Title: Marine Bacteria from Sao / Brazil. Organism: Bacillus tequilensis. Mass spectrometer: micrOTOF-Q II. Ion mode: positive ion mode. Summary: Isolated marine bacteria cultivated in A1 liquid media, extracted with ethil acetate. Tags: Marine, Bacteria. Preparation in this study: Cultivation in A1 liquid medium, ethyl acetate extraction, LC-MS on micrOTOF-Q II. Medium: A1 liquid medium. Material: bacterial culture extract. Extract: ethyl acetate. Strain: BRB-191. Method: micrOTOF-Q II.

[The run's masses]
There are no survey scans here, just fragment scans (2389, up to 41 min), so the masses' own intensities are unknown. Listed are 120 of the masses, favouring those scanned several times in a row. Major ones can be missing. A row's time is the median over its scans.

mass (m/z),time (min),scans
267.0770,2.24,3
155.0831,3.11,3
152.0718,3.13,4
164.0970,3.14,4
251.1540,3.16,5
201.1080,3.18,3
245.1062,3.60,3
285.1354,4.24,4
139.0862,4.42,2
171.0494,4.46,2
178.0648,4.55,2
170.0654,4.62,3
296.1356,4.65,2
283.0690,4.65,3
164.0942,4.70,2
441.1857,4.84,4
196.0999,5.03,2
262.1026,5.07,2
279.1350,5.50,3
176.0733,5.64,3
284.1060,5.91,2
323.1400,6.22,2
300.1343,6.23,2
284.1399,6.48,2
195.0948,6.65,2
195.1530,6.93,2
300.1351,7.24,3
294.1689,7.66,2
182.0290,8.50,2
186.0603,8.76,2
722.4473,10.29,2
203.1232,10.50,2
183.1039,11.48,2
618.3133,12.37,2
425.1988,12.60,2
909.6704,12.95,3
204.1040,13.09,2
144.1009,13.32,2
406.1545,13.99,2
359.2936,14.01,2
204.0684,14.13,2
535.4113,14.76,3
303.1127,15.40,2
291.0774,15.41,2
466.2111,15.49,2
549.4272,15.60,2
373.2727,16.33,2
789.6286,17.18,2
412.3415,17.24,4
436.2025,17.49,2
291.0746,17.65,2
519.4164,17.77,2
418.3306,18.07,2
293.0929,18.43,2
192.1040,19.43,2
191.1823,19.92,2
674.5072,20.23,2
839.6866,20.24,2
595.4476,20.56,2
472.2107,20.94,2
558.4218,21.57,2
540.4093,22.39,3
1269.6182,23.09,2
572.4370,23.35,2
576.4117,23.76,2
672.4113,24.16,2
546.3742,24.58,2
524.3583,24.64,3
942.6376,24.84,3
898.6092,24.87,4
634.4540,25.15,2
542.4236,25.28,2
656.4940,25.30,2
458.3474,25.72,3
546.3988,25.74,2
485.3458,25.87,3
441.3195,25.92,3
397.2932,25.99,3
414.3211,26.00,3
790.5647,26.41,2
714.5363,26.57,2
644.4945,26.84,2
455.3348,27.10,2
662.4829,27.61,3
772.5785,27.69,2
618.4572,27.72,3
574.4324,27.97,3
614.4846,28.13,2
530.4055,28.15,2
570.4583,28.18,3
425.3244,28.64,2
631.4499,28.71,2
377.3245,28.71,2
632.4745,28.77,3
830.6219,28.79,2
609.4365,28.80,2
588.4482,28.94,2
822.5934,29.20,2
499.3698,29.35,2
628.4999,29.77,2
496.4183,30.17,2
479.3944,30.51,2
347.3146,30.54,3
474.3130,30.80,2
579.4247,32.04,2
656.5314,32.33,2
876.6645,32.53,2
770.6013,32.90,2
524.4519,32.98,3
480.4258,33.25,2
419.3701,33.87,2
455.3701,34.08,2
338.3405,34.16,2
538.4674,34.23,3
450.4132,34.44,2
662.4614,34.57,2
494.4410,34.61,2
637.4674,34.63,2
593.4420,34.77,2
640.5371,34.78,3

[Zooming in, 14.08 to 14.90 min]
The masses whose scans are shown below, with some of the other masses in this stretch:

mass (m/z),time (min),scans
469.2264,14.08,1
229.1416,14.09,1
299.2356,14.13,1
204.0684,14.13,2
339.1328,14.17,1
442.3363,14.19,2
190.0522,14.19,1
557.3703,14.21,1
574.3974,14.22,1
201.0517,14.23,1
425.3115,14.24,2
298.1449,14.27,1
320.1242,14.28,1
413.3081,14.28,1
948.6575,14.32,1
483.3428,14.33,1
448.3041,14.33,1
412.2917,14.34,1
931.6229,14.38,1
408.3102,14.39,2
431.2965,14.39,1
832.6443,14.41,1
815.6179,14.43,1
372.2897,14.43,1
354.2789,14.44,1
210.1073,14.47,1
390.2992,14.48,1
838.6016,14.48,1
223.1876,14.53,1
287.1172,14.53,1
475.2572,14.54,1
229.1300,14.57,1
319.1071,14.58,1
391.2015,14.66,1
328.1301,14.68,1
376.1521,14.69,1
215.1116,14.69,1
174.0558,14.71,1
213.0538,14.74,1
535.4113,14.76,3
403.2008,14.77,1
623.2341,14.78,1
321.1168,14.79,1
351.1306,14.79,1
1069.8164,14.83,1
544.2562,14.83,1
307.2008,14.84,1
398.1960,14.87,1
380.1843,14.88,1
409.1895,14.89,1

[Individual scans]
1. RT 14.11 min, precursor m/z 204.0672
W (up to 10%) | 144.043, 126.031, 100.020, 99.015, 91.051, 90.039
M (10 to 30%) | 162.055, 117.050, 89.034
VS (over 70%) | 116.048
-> Ion formula probably C11H10NO3+. The call may need more than this one scan. Confidence 0.53.
Peaks:
  m/z 116.048 C8H6N+ (loss of C3H4O3)
  m/z 144.043 C9H6NO+ (loss of C2H4O2)
  m/z 162.055 C9H8NO2+ (loss of C2H2O)

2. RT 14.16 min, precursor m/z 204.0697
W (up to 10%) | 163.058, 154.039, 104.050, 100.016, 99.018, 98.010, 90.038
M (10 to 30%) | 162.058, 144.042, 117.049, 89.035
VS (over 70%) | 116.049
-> Precursor loses C2H2O to 162.058. Tentative formulas, best first: C8H14NO3S+, score 0.20.

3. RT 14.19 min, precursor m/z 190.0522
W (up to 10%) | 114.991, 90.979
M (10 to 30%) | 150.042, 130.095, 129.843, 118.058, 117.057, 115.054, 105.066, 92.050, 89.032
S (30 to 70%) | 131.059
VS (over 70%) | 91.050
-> Low-mass fragments fit 115.054 C9H7+.

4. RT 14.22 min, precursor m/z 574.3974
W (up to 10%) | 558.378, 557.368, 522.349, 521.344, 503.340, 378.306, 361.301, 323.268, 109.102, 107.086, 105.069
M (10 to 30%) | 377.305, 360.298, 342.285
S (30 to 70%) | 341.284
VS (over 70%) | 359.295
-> No confident match or formula.

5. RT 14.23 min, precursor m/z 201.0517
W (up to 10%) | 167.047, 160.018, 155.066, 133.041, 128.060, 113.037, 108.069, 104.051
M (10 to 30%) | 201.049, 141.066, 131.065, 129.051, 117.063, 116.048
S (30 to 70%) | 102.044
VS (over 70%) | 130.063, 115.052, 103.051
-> Precursor loses C3H2O3 to 115.052. Tentative formulas, best first: C10H10NaO3+, score 0.08.

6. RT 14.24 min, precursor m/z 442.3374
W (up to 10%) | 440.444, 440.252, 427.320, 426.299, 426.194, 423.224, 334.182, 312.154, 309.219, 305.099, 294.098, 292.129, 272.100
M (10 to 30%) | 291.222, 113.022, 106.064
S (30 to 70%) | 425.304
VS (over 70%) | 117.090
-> Tentative formulas, best first: C25H48NO3S+, score 0.09.

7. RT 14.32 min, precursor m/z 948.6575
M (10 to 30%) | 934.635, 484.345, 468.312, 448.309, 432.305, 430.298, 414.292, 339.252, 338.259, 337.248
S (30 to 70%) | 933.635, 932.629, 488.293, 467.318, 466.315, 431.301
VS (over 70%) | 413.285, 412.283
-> Likely glycocholic acid, CC(CCC(=O)NCC(=O)O)C1CCC2C3C(O)CC4CC(O)CCC4(C)C3CC(O)C12C or a close isomer (C26H43NO6, [2M+NH4]+). Confidence 0.83. Likely class: Steroids and steroid derivatives. Another ion of the same compound would help confirm this.
Peaks:
  m/z 338.259 C22H32N3+
  m/z 339.252 C20H35O4+
  m/z 412.283 C26H38NO3+
  m/z 484.345 C23H50NO9+

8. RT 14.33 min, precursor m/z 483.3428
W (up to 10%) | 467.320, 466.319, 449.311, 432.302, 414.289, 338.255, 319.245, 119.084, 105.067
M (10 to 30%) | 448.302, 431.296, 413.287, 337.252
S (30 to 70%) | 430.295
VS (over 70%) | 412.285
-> Comes out with scan 7, and the two masses fit one molecule, C26H43NO6, as [2M+NH4]+ there and [M+NH4]+ here. [M+NH4]+ of C26H43NO6: glycocholic acid, CC(CCC(=O)NCC(=O)O)C1CCC2C3C(O)CC4CC(O)CCC4(C)C3CC(O)C12C, or an isomer much like it. Confidence 1.00. Likely class: Steroids and steroid derivatives.
Peaks:
  m/z 337.252 C24H33O+
  m/z 412.285 C26H38NO3+
  m/z 430.295 C26H40NO4+ (loss of 2 H2O + NH3)
  m/z 448.302 C26H42NO5+ (loss of H2O + NH3)
Candidates for C26H43NO6 [M+NH4]+, with the chance of each:
  glycocholic acid, CC(CCC(=O)NCC(=O)O)C1CCC2C3C(O)CC4CC(O)CCC4(C)C3CC(O)C12C: 36%
  CC(CCC(=O)NCC(=O)O)C1CCC2C3(O)CCC4CC(O)CCC4(C)C3CC(O)C12C: 15%
  glycohyocholic acid, CC(CCC(=O)NCC(=O)O)C1CCC2C3C(O)C(O)C4CC(O)CCC4(C)C3CCC12C: 13%
  CC(CCC(=O)NCC(=O)O)C1CCC2C3CC(O)C4CC(O)CCC4(C)C3CC(O)C12C: 12%
  something else: 24%

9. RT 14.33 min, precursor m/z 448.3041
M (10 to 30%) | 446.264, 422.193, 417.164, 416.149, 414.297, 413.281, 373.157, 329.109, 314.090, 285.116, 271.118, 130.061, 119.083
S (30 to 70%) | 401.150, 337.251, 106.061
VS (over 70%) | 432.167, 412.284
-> Ion formula probably C26H42NO5+.

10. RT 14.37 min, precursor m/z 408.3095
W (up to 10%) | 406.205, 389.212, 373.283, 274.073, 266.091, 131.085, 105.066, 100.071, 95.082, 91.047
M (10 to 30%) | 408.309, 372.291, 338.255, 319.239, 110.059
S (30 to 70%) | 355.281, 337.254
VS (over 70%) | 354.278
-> Likely formula C24H41NO4 ([M+H]+, ion C24H42NO4+). Confidence 0.95. Likely class: Steroids and steroid derivatives.
Peaks:
  m/z 110.059 C6H8NO+
  m/z 319.239 C24H31+
  m/z 337.254 C24H33O+
  m/z 354.278 C24H36NO+ (loss of 3 H2O)
  m/z 372.291 C24H38NO2+ (loss of 2 H2O)
  m/z 408.309 C24H42NO4+ (precursor)
Candidates for C24H41NO4 [M+H]+, with the chance of each:
  CC(CCC(N)=O)C1CCC2C3C(O)CC4CC(O)CCC4(C)C3CC(O)C12C: 19%
  CC(CCC(N)=O)C1CCC2C3C(O)C(O)C4CC(O)CCC4(C)C3CCC12C (in silico): 3%
  something else: 78%

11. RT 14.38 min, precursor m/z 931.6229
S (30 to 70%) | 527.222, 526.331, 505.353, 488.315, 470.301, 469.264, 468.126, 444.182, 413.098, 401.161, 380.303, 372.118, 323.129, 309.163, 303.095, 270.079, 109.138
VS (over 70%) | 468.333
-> Ion formula probably C52H87N2O12+. This scan alone may not settle the call. Confidence 0.78.
Peaks:
  m/z 270.079 C8H16NO9+
  m/z 303.095 C15H15N2O5+
  m/z 470.301 C32H40NO2+
  m/z 526.331 C28H48NO8+
  m/z 527.222 C24H35N2O11+

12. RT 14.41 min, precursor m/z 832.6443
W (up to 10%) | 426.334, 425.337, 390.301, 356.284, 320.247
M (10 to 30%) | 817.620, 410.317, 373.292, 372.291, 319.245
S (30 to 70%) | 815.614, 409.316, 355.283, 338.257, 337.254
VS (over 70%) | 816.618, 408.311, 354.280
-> Elutes with scan 10, and together they fit one molecule, C24H41NO4, as [M+H]+ there and [2M+NH4]+ here. The ion is then C48H86N3O8+.
Peaks:
  m/z 319.245 C17H35O5+
  m/z 338.257 C22H32N3+
  m/z 354.280 C24H36NO+
  m/z 355.283 C21H39O4+
  m/z 372.291 C24H38NO2+
  m/z 373.292 C21H41O5+
  m/z 408.311 C24H42NO4+
  m/z 815.614 C48H83N2O8+ (loss of NH3)

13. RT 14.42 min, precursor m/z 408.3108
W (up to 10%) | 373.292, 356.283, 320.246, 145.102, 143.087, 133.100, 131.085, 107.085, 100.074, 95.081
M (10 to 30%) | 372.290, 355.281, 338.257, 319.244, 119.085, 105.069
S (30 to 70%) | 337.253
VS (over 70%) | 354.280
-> The ion is C24H42NO4+. Confidence 1.00. Likely class: Steroids and steroid derivatives.
Peaks:
  m/z 100.074 C5H10NO+
  m/z 105.069 C8H9+
  m/z 107.085 C8H11+
  m/z 119.085 C9H11+
  m/z 133.100 C10H13+
  m/z 145.102 C11H13+
  m/z 337.253 C24H33O+
  m/z 354.280 C24H36NO+ (loss of 3 H2O)
  m/z 372.290 C24H38NO2+ (loss of 2 H2O)

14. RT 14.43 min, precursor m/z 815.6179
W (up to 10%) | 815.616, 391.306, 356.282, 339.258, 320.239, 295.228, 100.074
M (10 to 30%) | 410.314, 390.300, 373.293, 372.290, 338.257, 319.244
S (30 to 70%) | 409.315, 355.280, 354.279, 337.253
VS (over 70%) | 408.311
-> Appears at about the same time as scan 10, and the two masses fit one molecule, C24H41NO4, as [M+H]+ there and [2M+H]+ here. The ion is then C48H83N2O8+.
Peaks:
  m/z 100.074 C5H10NO+
  m/z 319.244 C17H35O5+
  m/z 320.239 C16H34NO5+
  m/z 354.279 C24H36NO+
  m/z 355.280 C21H39O4+
  m/z 372.290 C24H38NO2+
  m/z 373.293 C21H41O5+
  m/z 390.300 C24H40NO3+
  m/z 408.311 C24H42NO4+
  m/z 815.616 C48H83N2O8+ (precursor)

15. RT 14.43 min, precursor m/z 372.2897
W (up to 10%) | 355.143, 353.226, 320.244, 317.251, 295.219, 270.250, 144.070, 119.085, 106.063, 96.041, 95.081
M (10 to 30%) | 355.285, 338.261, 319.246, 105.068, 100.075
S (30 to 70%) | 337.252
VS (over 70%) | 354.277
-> Elutes with scan 10, and together they fit one molecule, C24H41NO4, as [M+H]+ there and [M+H-2H2O]+ here. That would make the ion C24H38NO2+.
Peaks:
  m/z 100.075 C5H10NO+
  m/z 105.068 C8H9+
  m/z 119.085 C9H11+
  m/z 337.252 C24H33O+ (loss of H2O + NH3)
  m/z 354.277 C24H36NO+ (loss of H2O)

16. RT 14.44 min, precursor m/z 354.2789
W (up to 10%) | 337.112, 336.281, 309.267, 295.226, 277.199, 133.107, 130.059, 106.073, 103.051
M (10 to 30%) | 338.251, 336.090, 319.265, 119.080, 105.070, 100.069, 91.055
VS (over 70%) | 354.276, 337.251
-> The ion is C24H36NO+. Another ion of the same compound would help confirm this. Confidence 0.92.
Peaks:
  m/z 91.055 C7H7+
  m/z 105.070 C8H9+
  m/z 337.251 C24H33O+ (loss of NH3)
  m/z 354.276 C24H36NO+ (precursor)

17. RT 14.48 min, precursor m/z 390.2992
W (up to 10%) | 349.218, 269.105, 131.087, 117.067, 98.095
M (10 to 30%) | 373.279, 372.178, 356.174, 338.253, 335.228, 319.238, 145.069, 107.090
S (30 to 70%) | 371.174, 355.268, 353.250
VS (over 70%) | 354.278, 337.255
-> The ion is C24H40NO3+.

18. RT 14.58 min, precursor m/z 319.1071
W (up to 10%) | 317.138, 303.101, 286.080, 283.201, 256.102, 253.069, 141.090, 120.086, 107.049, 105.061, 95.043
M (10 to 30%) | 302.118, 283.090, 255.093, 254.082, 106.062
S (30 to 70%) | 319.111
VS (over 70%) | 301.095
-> Precursor loses H2O to 301.095. Tentative formulas, best first: C12H20N2O6P+, score 0.17.

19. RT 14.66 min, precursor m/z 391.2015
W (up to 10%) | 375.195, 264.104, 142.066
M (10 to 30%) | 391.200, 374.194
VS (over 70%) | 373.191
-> Precursor loses H2O to 373.191. Tentative formulas, best first: C16H31N4O5S+, score 0.09.

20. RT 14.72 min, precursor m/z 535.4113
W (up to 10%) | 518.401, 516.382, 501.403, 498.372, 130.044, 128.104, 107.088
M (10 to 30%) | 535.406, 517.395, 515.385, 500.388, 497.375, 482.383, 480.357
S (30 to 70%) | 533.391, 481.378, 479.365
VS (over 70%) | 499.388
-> Precursor loses H2O to 517.395, 2 H2O to 499.388, 3 H2O to 481.378. Tentative formulas, best first: C31H55N2O5+, score 0.25.

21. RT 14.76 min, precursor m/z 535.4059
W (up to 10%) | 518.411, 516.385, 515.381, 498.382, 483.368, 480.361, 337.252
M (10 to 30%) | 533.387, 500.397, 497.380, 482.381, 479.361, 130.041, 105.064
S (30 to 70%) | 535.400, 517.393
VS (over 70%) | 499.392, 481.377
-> Likely formula C31H54N2O5 ([M+H]+, ion C31H55N2O5+). Confidence 0.92. Likely class: Steroids and steroid derivatives.
Peaks:
  m/z 105.064 C3H9N2O2+
  m/z 481.377 C31H49N2O2+ (loss of 3 H2O)
  m/z 499.392 C31H51N2O3+ (loss of 2 H2O)
  m/z 517.393 C31H53N2O4+ (loss of H2O)
Candidates for C31H54N2O5 [M+H]+, with the chance of each:
  N-acetyl-cadaverine-CA, CC(=O)NCCCCCNC(=O)CCC(C)C1CCC2C3C(O)CC4CC(O)CCC4(C)C3CC(O)C12C (in silico): 10%
  CC(=O)NCCCCCNC(=O)CCC(C)C1CCC2C3C(O)C(O)C4CC(O)CCC4(C)C3CCC12C (in silico): 4%
  something else: 86%

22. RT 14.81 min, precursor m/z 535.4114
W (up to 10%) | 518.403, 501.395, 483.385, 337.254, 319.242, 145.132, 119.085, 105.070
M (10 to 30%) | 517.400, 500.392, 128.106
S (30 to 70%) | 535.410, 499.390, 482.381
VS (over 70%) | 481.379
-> The ion is C31H55N2O5+. Confidence 1.00. Likely class: Steroids and steroid derivatives.
Peaks:
  m/z 128.106 C7H14NO+
  m/z 145.132 C7H17N2O+
  m/z 481.379 C31H49N2O2+ (loss of 3 H2O)
  m/z 499.390 C31H51N2O3+ (loss of 2 H2O)
  m/z 517.400 C31H53N2O4+ (loss of H2O)
  m/z 535.410 C31H55N2O5+ (precursor)

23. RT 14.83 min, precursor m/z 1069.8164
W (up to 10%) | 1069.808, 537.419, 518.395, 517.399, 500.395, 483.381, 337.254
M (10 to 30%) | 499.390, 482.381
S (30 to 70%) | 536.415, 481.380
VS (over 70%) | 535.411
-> Elutes with scan 21, and the two masses fit one molecule, C31H54N2O5, as [M+H]+ there and [2M+H]+ here. That would make the ion C62H109N4O10+.

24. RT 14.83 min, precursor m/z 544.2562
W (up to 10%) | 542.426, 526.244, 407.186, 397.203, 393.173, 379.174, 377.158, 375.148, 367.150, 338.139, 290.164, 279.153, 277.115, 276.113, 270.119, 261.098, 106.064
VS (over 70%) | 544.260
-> Precursor loses H2O to 526.244.

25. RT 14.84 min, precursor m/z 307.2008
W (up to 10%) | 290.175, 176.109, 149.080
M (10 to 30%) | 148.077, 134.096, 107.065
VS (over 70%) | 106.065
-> Likely formula C17H26N2O3 ([M+H]+, ion C17H27N2O3+). Confidence 0.71.
Peaks:
  m/z 106.065 C7H8N+
  m/z 134.096 C9H12N+

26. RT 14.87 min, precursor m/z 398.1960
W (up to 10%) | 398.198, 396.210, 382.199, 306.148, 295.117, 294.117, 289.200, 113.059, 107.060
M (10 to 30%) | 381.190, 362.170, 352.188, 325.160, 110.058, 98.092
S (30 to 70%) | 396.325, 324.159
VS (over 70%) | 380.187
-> Precursor loses 2 H2O to 362.170, CH2O2 to 352.188.

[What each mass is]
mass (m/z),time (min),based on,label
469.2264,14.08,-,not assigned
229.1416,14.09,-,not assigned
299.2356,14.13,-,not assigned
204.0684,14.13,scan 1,tentatively C11H10NO3+
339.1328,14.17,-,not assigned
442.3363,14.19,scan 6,not assigned
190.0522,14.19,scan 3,not assigned
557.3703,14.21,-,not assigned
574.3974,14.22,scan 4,not assigned
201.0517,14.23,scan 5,not assigned
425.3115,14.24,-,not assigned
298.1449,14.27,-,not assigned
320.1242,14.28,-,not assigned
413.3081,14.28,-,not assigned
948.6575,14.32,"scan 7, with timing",probably [2M+NH4]+ of the molecule that gives 483.3428 (glycocholic acid or an isomer)
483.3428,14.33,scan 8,"glycocholic acid or an isomer, C26H43NO6 [M+NH4]+"
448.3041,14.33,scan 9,tentatively C26H42NO5+
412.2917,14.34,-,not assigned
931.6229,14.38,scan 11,tentatively C52H87N2O12+
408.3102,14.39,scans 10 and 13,probably C24H41NO4 [M+H]+
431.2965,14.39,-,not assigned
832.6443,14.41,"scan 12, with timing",probably [2M+NH4]+ of the molecule that gives 408.3102 (C24H41NO4)
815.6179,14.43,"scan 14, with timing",probably [2M+H]+ of the molecule that gives 408.3102 (C24H41NO4)
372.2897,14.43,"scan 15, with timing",probably [M+H-2H2O]+ of the molecule that gives 408.3102 (C24H41NO4)
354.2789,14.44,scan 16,probably C24H36NO+
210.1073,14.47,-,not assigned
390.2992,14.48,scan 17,probably C24H40NO3+
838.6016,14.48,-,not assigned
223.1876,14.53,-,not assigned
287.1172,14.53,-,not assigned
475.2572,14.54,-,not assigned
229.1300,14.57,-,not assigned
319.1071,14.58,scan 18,not assigned
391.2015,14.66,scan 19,not assigned
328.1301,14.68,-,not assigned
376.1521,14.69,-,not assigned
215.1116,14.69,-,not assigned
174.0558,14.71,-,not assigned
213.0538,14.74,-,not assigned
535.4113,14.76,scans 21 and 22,probably C31H54N2O5 [M+H]+
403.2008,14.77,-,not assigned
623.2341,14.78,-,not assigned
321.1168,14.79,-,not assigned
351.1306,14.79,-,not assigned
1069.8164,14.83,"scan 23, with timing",probably [2M+H]+ of the molecule that gives 535.4113 (C31H54N2O5)
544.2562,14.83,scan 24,not assigned
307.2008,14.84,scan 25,probably C17H26N2O3 [M+H]+
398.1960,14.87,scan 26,not assigned
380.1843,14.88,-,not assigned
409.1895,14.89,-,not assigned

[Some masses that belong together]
- At 14.33 min, 2 masses probably come from one molecule, glycocholic acid or an isomer (C26H43NO6): 483.3428 [M+NH4]+ and 948.6575 [2M+NH4]+.
- At 14.39 min, 4 masses probably come from one molecule, C24H41NO4: 408.3102 [M+H]+, 372.2897 [M+H-2H2O]+, 815.6179 [2M+H]+ and 832.6443 [2M+NH4]+.
- At 14.76 min, 2 masses probably come from one molecule, C31H54N2O5: 535.4113 [M+H]+ and 1069.8164 [2M+H]+.